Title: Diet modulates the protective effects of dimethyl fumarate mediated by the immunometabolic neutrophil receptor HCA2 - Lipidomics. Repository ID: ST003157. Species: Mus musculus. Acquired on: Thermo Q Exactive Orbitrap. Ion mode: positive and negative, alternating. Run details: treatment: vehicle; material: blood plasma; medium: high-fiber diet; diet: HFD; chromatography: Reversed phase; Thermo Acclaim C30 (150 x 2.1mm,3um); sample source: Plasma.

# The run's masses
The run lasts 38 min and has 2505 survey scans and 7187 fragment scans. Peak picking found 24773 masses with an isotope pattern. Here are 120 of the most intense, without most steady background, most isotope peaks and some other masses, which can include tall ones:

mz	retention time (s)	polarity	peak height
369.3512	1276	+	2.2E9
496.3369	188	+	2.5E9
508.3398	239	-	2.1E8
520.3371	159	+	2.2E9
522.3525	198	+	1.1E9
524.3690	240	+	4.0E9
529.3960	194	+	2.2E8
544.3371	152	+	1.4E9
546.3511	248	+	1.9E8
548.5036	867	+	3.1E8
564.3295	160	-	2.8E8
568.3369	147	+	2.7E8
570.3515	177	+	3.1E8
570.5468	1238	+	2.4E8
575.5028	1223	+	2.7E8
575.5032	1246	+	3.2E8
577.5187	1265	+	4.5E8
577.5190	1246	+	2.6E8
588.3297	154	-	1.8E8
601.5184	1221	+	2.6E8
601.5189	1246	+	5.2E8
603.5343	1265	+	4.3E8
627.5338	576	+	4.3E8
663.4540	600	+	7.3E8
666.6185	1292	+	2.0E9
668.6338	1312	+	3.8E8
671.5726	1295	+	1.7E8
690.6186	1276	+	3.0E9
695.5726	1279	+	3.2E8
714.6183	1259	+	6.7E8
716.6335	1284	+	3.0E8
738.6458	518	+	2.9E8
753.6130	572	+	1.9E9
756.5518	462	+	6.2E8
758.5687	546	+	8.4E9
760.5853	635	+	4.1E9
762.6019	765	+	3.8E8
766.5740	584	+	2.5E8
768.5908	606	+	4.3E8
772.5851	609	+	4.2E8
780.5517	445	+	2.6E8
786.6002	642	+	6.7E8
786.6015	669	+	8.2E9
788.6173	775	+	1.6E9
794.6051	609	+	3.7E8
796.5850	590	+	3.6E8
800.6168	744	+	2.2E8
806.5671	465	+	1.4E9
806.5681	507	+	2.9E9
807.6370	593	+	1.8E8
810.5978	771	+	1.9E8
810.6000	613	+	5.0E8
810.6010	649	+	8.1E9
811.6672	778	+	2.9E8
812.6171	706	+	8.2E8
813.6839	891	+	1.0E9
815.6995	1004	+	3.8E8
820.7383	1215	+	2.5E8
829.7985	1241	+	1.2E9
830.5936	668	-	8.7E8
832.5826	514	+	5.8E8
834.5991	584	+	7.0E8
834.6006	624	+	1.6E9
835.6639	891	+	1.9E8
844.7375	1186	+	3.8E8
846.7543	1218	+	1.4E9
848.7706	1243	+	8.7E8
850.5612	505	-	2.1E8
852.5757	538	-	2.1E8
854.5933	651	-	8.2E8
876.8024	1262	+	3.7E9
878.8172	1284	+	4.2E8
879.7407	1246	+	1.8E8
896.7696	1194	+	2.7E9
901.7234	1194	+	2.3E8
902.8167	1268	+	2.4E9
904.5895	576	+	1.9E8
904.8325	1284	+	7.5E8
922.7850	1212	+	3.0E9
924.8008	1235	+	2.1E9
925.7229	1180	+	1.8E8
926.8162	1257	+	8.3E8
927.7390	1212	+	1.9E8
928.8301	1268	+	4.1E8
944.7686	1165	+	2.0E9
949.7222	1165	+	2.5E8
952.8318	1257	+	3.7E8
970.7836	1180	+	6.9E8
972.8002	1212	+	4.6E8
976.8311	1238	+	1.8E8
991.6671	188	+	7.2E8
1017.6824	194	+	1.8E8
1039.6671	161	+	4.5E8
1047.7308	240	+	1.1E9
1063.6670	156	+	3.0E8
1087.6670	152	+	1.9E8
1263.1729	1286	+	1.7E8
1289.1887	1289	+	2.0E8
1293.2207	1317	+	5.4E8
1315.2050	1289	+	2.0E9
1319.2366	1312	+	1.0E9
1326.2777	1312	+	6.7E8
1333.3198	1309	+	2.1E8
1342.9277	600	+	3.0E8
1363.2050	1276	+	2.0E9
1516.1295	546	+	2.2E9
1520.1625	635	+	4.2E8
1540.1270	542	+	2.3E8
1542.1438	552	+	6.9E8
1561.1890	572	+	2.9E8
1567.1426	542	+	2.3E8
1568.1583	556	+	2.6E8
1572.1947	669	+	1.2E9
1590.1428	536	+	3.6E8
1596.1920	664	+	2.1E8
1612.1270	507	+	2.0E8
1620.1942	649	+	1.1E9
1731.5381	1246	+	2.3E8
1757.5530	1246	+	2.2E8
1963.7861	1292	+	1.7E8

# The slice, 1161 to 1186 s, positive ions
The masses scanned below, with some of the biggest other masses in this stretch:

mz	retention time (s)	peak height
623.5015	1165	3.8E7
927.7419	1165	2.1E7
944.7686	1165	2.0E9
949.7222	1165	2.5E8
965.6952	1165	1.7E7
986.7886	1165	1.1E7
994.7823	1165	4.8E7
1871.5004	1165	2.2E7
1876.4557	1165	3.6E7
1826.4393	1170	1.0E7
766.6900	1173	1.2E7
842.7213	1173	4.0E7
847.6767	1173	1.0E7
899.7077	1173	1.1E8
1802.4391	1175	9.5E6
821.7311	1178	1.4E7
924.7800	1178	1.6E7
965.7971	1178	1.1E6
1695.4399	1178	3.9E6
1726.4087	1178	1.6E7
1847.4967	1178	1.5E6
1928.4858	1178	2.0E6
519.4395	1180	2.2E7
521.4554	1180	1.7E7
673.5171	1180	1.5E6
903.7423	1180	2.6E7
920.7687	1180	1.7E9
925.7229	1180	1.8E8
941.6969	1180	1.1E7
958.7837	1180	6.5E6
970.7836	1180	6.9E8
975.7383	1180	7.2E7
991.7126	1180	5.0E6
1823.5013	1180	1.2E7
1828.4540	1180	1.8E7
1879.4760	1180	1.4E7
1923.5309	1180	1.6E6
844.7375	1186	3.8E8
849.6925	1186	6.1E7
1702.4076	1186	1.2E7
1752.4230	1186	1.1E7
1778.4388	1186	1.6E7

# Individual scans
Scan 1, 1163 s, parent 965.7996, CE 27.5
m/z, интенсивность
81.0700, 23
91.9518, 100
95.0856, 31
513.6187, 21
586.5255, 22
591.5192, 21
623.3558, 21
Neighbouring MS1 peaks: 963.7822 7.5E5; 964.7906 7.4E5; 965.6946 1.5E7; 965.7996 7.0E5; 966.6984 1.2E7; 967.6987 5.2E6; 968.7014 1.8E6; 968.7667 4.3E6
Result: Low-mass fragments fit 95.0856 C7H11+, 81.0700 C6H9+. The spectrum may be mixed.

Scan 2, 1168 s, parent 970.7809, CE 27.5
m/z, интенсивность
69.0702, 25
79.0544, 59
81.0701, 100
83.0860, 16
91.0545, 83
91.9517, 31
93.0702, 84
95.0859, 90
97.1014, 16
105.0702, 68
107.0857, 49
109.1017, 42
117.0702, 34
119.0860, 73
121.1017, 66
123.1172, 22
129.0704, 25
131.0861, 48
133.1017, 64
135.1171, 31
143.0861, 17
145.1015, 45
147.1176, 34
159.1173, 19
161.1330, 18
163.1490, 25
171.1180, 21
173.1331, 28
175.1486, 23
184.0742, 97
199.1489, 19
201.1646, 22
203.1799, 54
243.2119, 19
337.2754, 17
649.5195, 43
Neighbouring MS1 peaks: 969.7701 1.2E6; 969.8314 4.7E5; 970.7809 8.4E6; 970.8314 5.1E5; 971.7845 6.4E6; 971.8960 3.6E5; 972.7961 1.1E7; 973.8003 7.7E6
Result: Formula only (level 4): C63H100O6, [M+NH4]+.
Assigned peaks:
69.0702 C5H9+
79.0544 C6H7+
81.0701 C6H9+
83.0860 C6H11+
91.0545 C7H7+
93.0702 C7H9+
95.0859 C7H11+
97.1014 C7H13+
105.0702 C8H9+
107.0857 C8H11+
109.1017 C8H13+
117.0702 C9H9+
119.0860 C9H11+
121.1017 C9H13+
123.1172 C9H15+
129.0704 C10H9+
131.0861 C10H11+
133.1017 C10H13+
135.1171 C10H15+
143.0861 C11H11+
145.1015 C11H13+
147.1176 C11H15+
159.1173 C12H15+
161.1330 C12H17+
163.1490 C12H19+
171.1180 C13H15+
173.1331 C13H17+
175.1486 C13H19+
199.1489 C15H19+
201.1646 C15H21+
203.1799 C15H23+
243.2119 C18H27+
337.2754 C21H37O3+
649.5195 C43H69O4+

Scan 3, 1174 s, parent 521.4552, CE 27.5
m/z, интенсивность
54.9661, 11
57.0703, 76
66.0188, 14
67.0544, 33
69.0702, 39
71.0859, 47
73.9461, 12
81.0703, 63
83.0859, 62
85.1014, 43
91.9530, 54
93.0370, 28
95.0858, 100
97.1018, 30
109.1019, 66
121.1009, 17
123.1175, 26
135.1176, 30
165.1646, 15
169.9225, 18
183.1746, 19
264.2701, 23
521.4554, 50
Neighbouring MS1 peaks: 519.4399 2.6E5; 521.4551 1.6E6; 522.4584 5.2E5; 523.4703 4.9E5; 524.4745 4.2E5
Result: Likely formula C33H62O5 ([M+H-H2O]+, ion C33H61O4+). (p = 0.95).
Assigned peaks:
57.0703 C4H9+
67.0544 C5H7+
69.0702 C5H9+
71.0859 C5H11+
81.0703 C6H9+
83.0859 C6H11+
85.1014 C6H13+
95.0858 C7H11+
97.1018 C7H13+
109.1019 C8H13+
121.1009 C9H13+
123.1175 C9H15+
135.1176 C10H15+
165.1646 C12H21+
183.1746 C12H23O+
521.4554 precursor

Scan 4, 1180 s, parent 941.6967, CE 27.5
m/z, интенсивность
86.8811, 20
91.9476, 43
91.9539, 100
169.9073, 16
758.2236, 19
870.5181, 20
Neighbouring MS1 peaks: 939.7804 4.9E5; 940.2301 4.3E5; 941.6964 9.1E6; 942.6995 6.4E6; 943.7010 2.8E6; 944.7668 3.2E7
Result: Tentative composition C59H98KO6+. Another ion of the same compound would help confirm this. Much of the strong signal is not assigned to this ion.

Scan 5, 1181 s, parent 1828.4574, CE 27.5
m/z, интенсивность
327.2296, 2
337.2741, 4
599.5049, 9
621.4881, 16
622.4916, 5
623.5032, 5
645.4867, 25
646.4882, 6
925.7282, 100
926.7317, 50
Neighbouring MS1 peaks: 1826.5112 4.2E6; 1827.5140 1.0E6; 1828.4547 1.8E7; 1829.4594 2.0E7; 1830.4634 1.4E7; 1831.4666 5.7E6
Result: Comes out with scan 4, and together they fit one molecule, C59H98O6, as [M+K]+ there and [2M+Na]+ here. The ion is then C118H196NaO12+.

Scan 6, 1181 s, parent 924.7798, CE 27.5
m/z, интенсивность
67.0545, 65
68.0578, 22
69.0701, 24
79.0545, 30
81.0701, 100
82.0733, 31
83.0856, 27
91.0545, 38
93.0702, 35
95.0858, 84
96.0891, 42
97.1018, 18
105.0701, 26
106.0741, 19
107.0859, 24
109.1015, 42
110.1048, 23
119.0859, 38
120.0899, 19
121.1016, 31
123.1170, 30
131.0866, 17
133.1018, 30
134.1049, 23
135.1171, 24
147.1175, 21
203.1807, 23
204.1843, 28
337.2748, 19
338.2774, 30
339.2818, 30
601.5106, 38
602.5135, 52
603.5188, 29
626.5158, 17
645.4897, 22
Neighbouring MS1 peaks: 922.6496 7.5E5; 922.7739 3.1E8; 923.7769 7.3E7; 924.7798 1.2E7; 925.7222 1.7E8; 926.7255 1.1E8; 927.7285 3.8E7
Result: Low-mass fragments fit 147.1175 C11H15+, 135.1171 C10H15+, 133.1018 C10H13+, 131.0866 C10H11+, 123.1170 C9H15+, 121.1016 C9H13+, 119.0859 C9H11+, 109.1015 C8H13+, 107.0859 C8H11+, 105.0701 C8H9+, 97.1018 C7H13+, 95.0858 C7H11+, 93.0702 C7H9+, 91.0545 C7H7+, 83.0856 C6H11+, 81.0701 C6H9+, 79.0545 C6H7+, 69.0701 C5H9+, 67.0545 C5H7+.

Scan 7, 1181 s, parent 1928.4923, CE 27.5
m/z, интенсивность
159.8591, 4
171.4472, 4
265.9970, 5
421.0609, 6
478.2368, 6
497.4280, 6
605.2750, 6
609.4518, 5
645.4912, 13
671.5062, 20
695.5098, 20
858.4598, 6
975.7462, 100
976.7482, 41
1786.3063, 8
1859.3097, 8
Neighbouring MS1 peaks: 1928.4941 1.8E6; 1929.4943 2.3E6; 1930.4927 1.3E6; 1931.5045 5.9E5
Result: This mass peaks at the same time as that of scan 2, and together they fit one molecule, C63H100O6, as [M+NH4]+ there and [2M+Na]+ here. The ion is then C126H200NaO12+.

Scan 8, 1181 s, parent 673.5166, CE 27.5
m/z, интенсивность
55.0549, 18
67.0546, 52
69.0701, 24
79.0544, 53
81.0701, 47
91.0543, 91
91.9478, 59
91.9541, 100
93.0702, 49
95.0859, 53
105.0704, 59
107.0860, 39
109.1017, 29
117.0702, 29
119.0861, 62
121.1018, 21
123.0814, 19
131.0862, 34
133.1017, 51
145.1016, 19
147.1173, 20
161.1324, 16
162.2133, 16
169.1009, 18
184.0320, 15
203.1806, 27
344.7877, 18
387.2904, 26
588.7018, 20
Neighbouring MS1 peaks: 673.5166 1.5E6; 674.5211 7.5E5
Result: Low-mass fragments fit 147.1173 C11H15+, 145.1016 C11H13+, 133.1017 C10H13+, 131.0862 C10H11+, 123.0814 C8H11O+, 121.1018 C9H13+, 119.0861 C9H11+, 117.0702 C9H9+, 109.1017 C8H13+, 107.0860 C8H11+, 105.0704 C8H9+, 95.0859 C7H11+, 93.0702 C7H9+, 91.0543 C7H7+, 81.0701 C6H9+, 79.0544 C6H7+, 69.0701 C5H9+, 67.0546 C5H7+, 55.0549 C4H7+.

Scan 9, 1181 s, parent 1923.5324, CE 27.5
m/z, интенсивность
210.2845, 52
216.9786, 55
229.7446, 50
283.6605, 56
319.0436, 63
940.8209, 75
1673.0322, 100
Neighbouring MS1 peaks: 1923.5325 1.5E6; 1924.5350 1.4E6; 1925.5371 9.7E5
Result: Tentative composition C126H204NO12+. Another ion of the same compound would help confirm this. Much of the strong signal is not assigned to this ion.

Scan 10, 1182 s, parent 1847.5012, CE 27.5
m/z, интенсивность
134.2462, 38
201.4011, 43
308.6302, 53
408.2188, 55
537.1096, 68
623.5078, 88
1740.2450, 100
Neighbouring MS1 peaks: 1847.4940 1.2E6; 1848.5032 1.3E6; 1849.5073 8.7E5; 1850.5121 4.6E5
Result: Tentative composition C120H200NO12+. Another ion of the same compound would help confirm this. Much of the strong signal is not assigned to this ion.

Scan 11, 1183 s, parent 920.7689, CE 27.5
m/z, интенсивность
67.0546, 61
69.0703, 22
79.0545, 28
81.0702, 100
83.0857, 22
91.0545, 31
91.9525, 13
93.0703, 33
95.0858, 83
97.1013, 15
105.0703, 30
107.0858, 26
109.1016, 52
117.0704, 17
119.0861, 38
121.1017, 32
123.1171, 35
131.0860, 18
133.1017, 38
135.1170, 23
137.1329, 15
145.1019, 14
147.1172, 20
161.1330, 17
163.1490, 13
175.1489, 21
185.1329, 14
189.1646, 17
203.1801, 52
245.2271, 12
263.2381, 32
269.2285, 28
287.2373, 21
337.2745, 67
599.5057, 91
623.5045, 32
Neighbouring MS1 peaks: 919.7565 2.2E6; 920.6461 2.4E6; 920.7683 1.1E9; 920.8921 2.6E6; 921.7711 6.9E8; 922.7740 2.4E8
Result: Comes out with scan 4, and the two masses fit one molecule, C59H98O6, as [M+K]+ there and [M+NH4]+ here. [M+NH4]+ of TG 56:8, C59H98O6 (rule-based lipid annotation).
Assigned peaks:
67.0546 C5H7+
69.0703 C5H9+
79.0545 C6H7+
81.0702 C6H9+
83.0857 C6H11+
91.0545 C7H7+
93.0703 C7H9+
95.0858 C7H11+
97.1013 C7H13+
105.0703 C8H9+
107.0858 C8H11+
109.1016 C8H13+
117.0704 C9H9+
119.0861 C9H11+
121.1017 C9H13+
123.1171 C9H15+
131.0860 C10H11+
133.1017 C10H13+
135.1170 C10H15+
137.1329 C10H17+
145.1019 C11H13+
147.1172 C11H15+
161.1330 C12H17+
163.1490 C12H19+
175.1489 C13H19+
185.1329 C14H17+
189.1646 C14H21+
203.1801 C15H23+
245.2271 C18H29+
263.2381 C18H31O+
269.2285 C20H29+
287.2373 C20H31O+
337.2745 C21H37O3+
599.5057 C39H67O4+
623.5045 C41H67O4+

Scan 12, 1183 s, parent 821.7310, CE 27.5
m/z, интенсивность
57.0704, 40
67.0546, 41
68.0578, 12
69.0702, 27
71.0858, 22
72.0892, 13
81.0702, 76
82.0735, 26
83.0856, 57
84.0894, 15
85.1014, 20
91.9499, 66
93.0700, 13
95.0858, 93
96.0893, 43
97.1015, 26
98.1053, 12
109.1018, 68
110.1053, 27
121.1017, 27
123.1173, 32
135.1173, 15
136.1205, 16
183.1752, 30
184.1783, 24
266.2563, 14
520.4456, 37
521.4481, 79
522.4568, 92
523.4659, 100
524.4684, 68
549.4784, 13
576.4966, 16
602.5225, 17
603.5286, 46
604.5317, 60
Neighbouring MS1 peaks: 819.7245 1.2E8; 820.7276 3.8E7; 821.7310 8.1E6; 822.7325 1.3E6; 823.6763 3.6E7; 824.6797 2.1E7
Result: Tentative composition C50H97N2O6+. Another ion of the same compound would help confirm this. (p = 0.84).
Assigned peaks:
57.0704 C4H9+
67.0546 C5H7+
69.0702 C5H9+
71.0858 C5H11+
81.0702 C6H9+
83.0856 C6H11+
85.1014 C6H13+
93.0700 C7H9+
95.0858 C7H11+
97.1015 C7H13+
109.1018 C8H13+
121.1017 C9H13+
123.1173 C9H15+
135.1173 C10H15+
183.1752 C12H23O+
521.4481 C32H59NO4+•
522.4568 C32H60NO4+
524.4684 C32H62NO4+
549.4784 C34H63NO4+•
576.4966 C36H66NO4+
603.5286 C34H71N2O6+
604.5317 C38H70NO4+

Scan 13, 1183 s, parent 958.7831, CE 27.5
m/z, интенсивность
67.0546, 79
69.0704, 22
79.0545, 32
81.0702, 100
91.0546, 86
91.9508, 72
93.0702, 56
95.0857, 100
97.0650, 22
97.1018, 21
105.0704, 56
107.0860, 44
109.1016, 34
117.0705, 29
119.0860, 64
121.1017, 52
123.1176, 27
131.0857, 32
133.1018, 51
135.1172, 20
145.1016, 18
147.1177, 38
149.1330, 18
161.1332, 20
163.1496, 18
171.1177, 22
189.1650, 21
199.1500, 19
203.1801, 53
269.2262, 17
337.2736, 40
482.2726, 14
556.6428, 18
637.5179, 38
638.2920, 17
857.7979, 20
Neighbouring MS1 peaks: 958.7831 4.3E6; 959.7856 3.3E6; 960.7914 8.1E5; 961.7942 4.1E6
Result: Likely formula C62H100O6 ([M+NH4]+, ion C62H104NO6+). (p = 0.73).
Assigned peaks:
67.0546 C5H7+
69.0704 C5H9+
79.0545 C6H7+
81.0702 C6H9+
91.0546 C7H7+
93.0702 C7H9+
95.0857 C7H11+
97.0650 C6H9O+
97.1018 C7H13+
105.0704 C8H9+
107.0860 C8H11+
109.1016 C8H13+
117.0705 C9H9+
119.0860 C9H11+
121.1017 C9H13+
123.1176 C9H15+
131.0857 C10H11+
133.1018 C10H13+
135.1172 C10H15+
145.1016 C11H13+
147.1177 C11H15+
149.1330 C11H17+
161.1332 C12H17+
163.1496 C12H19+
171.1177 C13H15+
189.1650 C14H21+
199.1500 C15H19+
203.1801 C15H23+
269.2262 C20H29+
337.2736 C21H37O3+
482.2726 C32H36NO3+
637.5179 C42H69O4+
857.7979 C59H103NO2+•

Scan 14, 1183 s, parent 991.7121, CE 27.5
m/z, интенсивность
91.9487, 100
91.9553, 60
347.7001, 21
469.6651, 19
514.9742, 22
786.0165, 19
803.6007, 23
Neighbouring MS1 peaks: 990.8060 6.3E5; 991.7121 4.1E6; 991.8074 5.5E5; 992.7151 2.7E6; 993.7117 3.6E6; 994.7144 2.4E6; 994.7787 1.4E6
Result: This mass peaks at the same time as that of scan 2, and together they fit one molecule, C63H100O6, as [M+NH4]+ there and [M+K]+ here. So this ion is probably C63H100KO6+.

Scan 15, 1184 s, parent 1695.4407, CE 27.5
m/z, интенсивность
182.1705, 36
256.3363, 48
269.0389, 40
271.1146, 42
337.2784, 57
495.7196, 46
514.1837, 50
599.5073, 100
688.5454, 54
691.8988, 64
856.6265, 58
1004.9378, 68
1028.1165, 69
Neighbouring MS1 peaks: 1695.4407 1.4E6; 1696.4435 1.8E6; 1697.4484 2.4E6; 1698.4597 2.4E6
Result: Composition C108H192NO12+; not identified further. Another ion of the same compound would help confirm this. Much of the strong signal is not assigned to this ion.

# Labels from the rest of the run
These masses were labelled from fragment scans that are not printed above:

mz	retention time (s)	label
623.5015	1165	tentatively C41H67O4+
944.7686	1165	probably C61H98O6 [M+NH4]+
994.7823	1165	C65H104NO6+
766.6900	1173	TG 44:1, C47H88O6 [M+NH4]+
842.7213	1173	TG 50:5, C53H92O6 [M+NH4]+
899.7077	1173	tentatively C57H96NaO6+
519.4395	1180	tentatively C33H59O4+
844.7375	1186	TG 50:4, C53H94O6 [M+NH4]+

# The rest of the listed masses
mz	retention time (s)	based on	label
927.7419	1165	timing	probably [M+H]+ of the molecule that gives 944.7686 (C61H98O6)
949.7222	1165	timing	probably [M+Na]+ of the molecule that gives 944.7686 (C61H98O6)
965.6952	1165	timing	probably [M+K]+ of the molecule that gives 944.7686 (C61H98O6)
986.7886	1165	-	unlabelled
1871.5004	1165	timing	probably [2M+NH4]+ of the molecule that gives 944.7686 (C61H98O6)
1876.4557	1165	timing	probably [2M+Na]+ of the molecule that gives 944.7686 (C61H98O6)
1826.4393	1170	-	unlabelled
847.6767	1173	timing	probably [M+Na]+ of the molecule that gives 842.7213 (TG 50:5)
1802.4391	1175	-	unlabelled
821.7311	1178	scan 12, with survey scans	probably an isotope peak of 818.7214, and not the ion that its scan alone suggests
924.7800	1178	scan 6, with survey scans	probably an isotope peak of 920.7687
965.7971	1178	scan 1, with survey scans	probably an isotope peak of 964.7953
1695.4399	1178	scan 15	probably C108H192NO12+ (the spectrum may be mixed)
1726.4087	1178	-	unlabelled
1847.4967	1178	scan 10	tentatively C120H200NO12+ (the spectrum may be mixed)
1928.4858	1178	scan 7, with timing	probably [2M+Na]+ of the molecule that gives 970.7836 (C63H100O6)
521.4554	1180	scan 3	probably C33H62O5 [M+H-H2O]+
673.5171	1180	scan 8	unlabelled
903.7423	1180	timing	probably [M+H]+ of the molecule that gives 920.7687 (TG 56:8)
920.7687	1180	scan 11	TG 56:8, C59H98O6 [M+NH4]+
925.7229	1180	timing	probably [M+Na]+ of the molecule that gives 920.7687 (TG 56:8)
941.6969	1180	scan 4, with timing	probably [M+K]+ of the molecule that gives 920.7687 (TG 56:8)
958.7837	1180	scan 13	probably C62H100O6 [M+NH4]+
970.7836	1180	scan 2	probably C63H100O6 [M+NH4]+
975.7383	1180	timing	probably [M+Na]+ of the molecule that gives 970.7836 (C63H100O6)
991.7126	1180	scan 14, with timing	probably [M+K]+ of the molecule that gives 970.7836 (C63H100O6)
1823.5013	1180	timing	probably [2M+NH4]+ of the molecule that gives 920.7687 (TG 56:8)
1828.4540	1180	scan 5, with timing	probably [2M+Na]+ of the molecule that gives 920.7687 (TG 56:8)
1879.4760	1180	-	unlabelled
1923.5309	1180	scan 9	tentatively C126H204NO12+ (the spectrum may be mixed)
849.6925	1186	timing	probably [M+Na]+ of the molecule that gives 844.7375 (TG 50:4)
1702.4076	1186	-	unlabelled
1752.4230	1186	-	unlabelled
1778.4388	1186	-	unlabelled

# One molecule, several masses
- At 1165 s, 6 masses probably come from one molecule, C61H98O6: 944.7686 [M+NH4]+, 927.7419 [M+H]+, 949.7222 [M+Na]+, 965.6952 [M+K]+, 1876.4557 [2M+Na]+ and 1871.5004 [2M+NH4]+.
- At 1173 s, 2 masses probably come from one molecule, TG 50:5 (C53H92O6): 842.7213 [M+NH4]+ and 847.6767 [M+Na]+.
- At 1180 s, 6 masses probably come from one molecule, TG 56:8 (C59H98O6): 920.7687 [M+NH4]+, 903.7423 [M+H]+, 925.7229 [M+Na]+, 941.6969 [M+K]+, 1828.4540 [2M+Na]+ and 1823.5013 [2M+NH4]+.
- At 1180 s, 4 masses probably come from one molecule, C63H100O6: 970.7836 [M+NH4]+, 975.7383 [M+Na]+, 991.7126 [M+K]+ and 1928.4858 [2M+Na]+.
- At 1186 s, 2 masses probably come from one molecule, TG 50:4 (C53H94O6): 844.7375 [M+NH4]+ and 849.6925 [M+Na]+.